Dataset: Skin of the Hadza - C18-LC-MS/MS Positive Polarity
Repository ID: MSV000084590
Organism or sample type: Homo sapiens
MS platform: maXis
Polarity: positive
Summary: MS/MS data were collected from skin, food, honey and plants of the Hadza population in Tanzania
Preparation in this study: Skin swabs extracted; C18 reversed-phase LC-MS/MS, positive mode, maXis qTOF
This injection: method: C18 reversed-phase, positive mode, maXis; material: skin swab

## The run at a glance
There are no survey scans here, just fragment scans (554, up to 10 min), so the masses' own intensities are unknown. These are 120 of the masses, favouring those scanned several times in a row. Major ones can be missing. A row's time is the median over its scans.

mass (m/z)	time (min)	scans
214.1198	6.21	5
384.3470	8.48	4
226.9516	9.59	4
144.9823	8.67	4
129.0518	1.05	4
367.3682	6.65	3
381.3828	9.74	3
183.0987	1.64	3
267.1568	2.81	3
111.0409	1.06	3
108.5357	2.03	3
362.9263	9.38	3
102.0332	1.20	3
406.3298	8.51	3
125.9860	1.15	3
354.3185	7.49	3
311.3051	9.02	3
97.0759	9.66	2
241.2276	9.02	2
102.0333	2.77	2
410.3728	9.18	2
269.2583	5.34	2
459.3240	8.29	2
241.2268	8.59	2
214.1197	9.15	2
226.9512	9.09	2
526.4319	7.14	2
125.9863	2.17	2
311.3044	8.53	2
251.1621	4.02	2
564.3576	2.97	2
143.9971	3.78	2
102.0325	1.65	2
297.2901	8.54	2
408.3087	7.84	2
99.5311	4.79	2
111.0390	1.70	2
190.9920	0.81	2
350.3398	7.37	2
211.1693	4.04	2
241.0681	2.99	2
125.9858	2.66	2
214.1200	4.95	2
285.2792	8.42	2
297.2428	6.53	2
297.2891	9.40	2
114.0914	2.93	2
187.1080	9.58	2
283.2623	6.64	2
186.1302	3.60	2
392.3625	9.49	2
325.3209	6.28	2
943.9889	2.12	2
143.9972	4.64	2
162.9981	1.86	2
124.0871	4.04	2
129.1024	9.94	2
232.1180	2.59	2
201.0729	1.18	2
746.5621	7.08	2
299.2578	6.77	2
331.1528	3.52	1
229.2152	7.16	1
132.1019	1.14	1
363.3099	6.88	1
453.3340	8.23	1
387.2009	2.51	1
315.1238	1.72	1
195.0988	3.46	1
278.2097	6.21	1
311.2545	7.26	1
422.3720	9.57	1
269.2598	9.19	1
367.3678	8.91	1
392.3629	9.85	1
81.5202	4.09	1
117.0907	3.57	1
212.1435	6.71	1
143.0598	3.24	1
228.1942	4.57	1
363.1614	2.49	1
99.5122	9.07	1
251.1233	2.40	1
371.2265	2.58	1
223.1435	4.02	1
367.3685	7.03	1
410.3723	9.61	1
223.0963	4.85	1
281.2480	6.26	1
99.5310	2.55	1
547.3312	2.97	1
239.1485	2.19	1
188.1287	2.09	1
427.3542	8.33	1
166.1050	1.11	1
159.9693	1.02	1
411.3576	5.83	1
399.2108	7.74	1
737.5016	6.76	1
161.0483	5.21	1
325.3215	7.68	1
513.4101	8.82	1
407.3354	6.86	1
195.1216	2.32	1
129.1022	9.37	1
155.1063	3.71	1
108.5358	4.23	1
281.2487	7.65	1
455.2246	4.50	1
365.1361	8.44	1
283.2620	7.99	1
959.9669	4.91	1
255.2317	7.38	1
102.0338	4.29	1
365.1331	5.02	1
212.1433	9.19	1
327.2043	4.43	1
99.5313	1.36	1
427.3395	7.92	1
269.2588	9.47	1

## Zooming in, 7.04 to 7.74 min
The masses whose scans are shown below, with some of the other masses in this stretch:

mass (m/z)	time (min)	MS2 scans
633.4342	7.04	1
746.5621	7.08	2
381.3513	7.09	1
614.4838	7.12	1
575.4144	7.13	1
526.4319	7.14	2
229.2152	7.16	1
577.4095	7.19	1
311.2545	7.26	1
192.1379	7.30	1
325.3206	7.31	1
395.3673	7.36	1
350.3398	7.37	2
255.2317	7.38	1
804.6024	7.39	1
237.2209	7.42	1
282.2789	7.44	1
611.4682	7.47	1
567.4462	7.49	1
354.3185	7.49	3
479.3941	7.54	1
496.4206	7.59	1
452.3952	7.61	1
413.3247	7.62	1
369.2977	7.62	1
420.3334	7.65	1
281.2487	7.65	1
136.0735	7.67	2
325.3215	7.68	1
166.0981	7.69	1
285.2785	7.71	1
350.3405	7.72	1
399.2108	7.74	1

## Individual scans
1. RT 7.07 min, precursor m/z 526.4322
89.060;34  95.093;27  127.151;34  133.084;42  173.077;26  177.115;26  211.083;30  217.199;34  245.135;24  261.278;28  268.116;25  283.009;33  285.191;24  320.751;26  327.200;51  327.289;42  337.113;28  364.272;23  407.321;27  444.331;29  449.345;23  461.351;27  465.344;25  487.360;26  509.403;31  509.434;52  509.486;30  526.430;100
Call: Tentative composition C27H60NO8+. This spectrum alone may not be enough to confirm it. Some main peaks are unassigned, so the spectrum may be mixed.

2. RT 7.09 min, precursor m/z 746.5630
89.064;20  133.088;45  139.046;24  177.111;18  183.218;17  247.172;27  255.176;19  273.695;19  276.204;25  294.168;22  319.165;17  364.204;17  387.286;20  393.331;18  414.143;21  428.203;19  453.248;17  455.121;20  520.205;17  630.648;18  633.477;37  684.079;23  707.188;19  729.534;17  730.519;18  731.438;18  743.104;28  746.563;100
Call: Tentative composition C37H80NO13+. Some main peaks are unassigned, so the spectrum may be mixed.

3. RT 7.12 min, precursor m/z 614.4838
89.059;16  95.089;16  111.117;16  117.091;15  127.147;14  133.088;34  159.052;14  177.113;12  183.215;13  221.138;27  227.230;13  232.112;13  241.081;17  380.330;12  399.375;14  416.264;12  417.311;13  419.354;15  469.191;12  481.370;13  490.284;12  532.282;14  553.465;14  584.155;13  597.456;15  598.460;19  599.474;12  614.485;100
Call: Tentative composition C31H68NO10+.

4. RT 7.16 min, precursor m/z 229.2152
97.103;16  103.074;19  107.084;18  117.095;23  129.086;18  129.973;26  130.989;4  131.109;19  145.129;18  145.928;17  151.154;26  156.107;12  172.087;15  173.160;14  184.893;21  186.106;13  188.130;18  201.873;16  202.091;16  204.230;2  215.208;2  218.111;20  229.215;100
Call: Tentative composition C14H29O2+. This scan alone may not settle the call. Some main peaks are unassigned, so the spectrum may be mixed.

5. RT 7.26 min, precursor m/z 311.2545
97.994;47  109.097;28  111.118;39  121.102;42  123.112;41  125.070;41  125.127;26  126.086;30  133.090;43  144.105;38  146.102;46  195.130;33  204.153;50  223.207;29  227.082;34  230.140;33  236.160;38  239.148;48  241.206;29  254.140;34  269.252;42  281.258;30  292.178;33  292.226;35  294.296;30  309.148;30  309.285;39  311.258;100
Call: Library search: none. No formula scored well. Low-mass fragments fit 121.102 C9H13+, 111.118 C8H15+.

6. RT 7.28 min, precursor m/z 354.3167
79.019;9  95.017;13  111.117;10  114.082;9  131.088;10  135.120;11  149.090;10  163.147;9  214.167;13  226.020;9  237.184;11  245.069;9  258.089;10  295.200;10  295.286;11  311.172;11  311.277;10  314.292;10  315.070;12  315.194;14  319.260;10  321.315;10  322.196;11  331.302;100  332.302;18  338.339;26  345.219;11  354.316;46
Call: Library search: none. No formula scored well. Low-mass fragments fit 111.117 C8H15+, 79.019 C5H3O+.

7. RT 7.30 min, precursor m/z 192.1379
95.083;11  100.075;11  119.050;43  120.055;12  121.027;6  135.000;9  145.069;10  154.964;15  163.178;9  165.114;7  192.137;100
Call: [M+H]+ of C12H17NO; best candidate, uncertain: DEET, CCN(CC)C(=O)c1cccc(C)c1.

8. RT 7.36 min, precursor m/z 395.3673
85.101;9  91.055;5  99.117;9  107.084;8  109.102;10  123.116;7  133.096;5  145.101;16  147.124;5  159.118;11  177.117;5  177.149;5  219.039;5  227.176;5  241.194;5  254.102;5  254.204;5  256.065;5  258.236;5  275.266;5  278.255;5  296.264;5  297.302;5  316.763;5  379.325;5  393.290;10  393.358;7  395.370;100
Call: Tentative composition C29H47+. This scan alone may not settle the call.

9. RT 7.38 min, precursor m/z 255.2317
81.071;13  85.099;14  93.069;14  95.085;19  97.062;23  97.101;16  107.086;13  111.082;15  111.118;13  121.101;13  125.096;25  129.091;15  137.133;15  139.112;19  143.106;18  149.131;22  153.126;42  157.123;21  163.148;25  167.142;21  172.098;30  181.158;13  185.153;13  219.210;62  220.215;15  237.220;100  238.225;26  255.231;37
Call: Ion formula C16H31O2+; adduct and structure open. Confidence 1.00.
Assigned peaks: 81.071: C6H9+ | 93.069: C7H9+ | 95.085: C7H11+ | 97.101: C7H13+ | 107.086: C8H11+ | 111.082: C7H11O+ | 111.118: C8H15+ | 121.101: C9H13+ | 125.096: C8H13O+ | 129.091: C7H13O2+ | 137.133: C10H17+ | 139.112: C9H15O+ | 143.106: C8H15O2+ | 157.123: C9H17O2+ | 181.158: C12H21O+ | 185.153: C11H21O2+ | 219.210: C16H27+ | 237.220: C16H29O+ | 255.231: C16H31O2+ (precursor)

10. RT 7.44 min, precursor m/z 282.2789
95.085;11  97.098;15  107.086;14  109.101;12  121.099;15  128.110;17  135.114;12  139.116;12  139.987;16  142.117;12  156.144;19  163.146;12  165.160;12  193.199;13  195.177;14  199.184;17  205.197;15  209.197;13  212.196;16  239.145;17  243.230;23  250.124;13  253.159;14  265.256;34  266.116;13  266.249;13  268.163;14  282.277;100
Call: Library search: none. No formula scored well.

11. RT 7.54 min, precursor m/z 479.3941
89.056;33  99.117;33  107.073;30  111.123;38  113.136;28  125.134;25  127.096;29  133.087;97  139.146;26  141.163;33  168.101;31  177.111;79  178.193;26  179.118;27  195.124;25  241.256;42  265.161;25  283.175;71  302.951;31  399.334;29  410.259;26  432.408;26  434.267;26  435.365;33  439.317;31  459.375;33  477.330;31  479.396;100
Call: Tentative composition C26H55O7+. Some main peaks are unassigned, so the spectrum may be mixed.

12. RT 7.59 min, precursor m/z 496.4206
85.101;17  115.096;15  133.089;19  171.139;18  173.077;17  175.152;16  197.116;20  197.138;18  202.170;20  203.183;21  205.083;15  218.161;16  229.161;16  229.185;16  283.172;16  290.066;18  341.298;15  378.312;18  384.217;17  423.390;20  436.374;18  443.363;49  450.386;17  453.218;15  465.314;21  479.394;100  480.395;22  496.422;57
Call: Tentative composition C26H58NO7+. This spectrum alone may not be enough to confirm it.

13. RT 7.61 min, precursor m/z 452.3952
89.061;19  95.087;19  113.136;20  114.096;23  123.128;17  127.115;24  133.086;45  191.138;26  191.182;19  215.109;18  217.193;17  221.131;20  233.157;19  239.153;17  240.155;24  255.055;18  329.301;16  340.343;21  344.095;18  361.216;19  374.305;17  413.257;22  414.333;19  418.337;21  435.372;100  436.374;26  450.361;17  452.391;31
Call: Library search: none. No formula scored well. Low-mass fragments fit 89.061 C4H9O2+. Commonly read as 89.061 (polyethylene glycol unit), though other structures fit.

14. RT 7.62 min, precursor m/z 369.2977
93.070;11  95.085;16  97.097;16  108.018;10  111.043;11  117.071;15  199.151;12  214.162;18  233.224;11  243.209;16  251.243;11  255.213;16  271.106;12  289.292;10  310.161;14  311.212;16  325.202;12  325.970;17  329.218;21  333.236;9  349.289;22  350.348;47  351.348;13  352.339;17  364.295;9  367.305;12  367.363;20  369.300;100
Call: Tentative composition C20H42NaO4+. This ion alone may not settle the call. Some main peaks are unassigned, so the spectrum may be mixed.

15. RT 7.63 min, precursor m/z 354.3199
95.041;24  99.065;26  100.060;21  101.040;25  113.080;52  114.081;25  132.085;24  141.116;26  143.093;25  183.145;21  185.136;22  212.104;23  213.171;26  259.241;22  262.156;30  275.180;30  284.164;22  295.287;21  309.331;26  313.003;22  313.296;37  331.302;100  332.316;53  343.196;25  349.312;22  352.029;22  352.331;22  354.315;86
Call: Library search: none. No formula scored well. Low-mass fragments fit 101.040 C8H5+.

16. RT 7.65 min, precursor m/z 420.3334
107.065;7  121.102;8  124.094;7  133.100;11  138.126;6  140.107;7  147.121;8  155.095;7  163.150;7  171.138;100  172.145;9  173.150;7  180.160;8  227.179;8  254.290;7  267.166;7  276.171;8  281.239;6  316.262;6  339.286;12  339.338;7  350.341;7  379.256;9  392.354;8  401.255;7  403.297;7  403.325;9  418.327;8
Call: Likely Triethylene glycol bis(2-ethylhexanoate), CCCCC(CC)C(=O)OCCOCCOCCOC(=O)C(CC)CCCC or a close isomer (C22H42O6, [M+NH4]+). Confidence 0.75.
Assigned peaks: 121.102: C9H13+ | 171.138: C10H19O2+ | 227.179: C17H23+
Possible structures for C22H42O6 [M+NH4]+ (probability): 43% Triethylene glycol bis(2-ethylhexanoate), CCCCC(CC)C(=O)OCCOCCOCCOC(=O)C(CC)CCCC | 4% 2-[2-(2-octanoyloxyethoxy)ethoxy]ethyl octanoate, CCCCCCCC(=O)OCCOCCOCCOC(=O)CCCCCCC | 53% not listed

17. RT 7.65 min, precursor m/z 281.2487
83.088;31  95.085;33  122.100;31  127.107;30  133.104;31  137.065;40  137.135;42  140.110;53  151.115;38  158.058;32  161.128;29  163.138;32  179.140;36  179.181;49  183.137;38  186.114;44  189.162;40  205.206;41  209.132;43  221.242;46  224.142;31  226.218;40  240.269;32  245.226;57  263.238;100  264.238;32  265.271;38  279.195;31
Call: Ion formula C18H33O2+; adduct and structure open. Some main peaks are unassigned, so the spectrum may be mixed.

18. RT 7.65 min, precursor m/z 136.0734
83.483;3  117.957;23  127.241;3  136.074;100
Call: Tentative composition C6H11NNaO+. This ion alone may not settle the call.

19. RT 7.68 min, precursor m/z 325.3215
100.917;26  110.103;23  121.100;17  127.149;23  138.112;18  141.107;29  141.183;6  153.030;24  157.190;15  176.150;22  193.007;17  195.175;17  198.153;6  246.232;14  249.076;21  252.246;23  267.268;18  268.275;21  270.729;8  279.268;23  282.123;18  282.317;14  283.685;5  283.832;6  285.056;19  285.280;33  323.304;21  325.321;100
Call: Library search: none. No formula scored well. Mass differences fit HNCO to 282.317. Low-mass fragments fit 127.149 C9H19+.

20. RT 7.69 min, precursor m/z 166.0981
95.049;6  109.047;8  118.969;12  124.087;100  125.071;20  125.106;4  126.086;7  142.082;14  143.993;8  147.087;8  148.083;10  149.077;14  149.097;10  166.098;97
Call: C8H12N3O+; most likely C8H11N3O as [M+H]+. No structure assigned. This scan alone may not settle the call. Confidence 0.86.
Assigned peaks: 95.049: C6H7O+ | 124.087: C6H10N3+ | 125.071: C6H9N2O+ | 166.098: C8H12N3O+ (precursor)
Possible structures for C8H11N3O [M+H]+ (probability): 6% N-(2,5-dimethylpyrimidin-4-yl)acetamide, CC(=O)Nc1nc(C)ncc1C (in silico) | 5% N-(2,6-dimethylpyrimidin-4-yl)acetamide, CC(=O)Nc1cc(C)nc(C)n1 (in silico) | 5% N-(4,6-dimethylpyrimidin-2-yl)acetamide, CC(=O)Nc1nc(C)cc(C)n1 | 84% not listed

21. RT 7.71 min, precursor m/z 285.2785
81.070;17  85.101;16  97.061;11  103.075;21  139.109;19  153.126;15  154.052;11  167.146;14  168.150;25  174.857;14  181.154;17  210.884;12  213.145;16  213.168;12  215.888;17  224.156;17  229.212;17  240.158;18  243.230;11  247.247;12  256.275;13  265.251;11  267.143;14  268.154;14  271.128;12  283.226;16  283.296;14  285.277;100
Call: Tentative composition C18H37O2+. Some main peaks are unassigned, so the spectrum may be mixed.

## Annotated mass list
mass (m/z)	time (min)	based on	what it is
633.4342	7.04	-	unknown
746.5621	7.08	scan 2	tentatively C37H80NO13+ (the spectrum may be mixed)
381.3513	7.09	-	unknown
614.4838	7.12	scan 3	tentatively C31H68NO10+
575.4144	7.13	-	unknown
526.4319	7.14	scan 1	tentatively C27H60NO8+ (the spectrum may be mixed)
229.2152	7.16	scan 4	tentatively C14H29O2+ (the spectrum may be mixed)
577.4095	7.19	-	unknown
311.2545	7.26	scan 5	unknown
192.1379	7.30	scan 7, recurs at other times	tentatively DEET, C12H17NO [M+H]+ (perhaps background, or a peak's tail)
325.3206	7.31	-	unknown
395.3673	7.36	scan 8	tentatively C29H47+
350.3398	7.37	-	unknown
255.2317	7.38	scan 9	C16H31O2+
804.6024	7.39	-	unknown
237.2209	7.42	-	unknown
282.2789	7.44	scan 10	unknown
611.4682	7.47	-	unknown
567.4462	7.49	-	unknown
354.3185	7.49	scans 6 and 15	unknown
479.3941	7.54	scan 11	tentatively C26H55O7+ (the spectrum may be mixed)
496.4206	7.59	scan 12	tentatively C26H58NO7+
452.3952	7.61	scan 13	unknown
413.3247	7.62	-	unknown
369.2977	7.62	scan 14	tentatively C20H42NaO4+ (the spectrum may be mixed)
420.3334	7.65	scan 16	likely Triethylene glycol bis(2-ethylhexanoate) or an isomer, C22H42O6 [M+NH4]+, usually a lab contaminant
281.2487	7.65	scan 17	probably C18H33O2+ (the spectrum may be mixed)
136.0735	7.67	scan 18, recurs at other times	tentatively C6H11NNaO+ (perhaps background, or a peak's tail)
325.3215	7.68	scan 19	unknown
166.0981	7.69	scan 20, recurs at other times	probably C8H11N3O [M+H]+ (perhaps background, or a peak's tail)
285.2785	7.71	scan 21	tentatively C18H37O2+ (the spectrum may be mixed)
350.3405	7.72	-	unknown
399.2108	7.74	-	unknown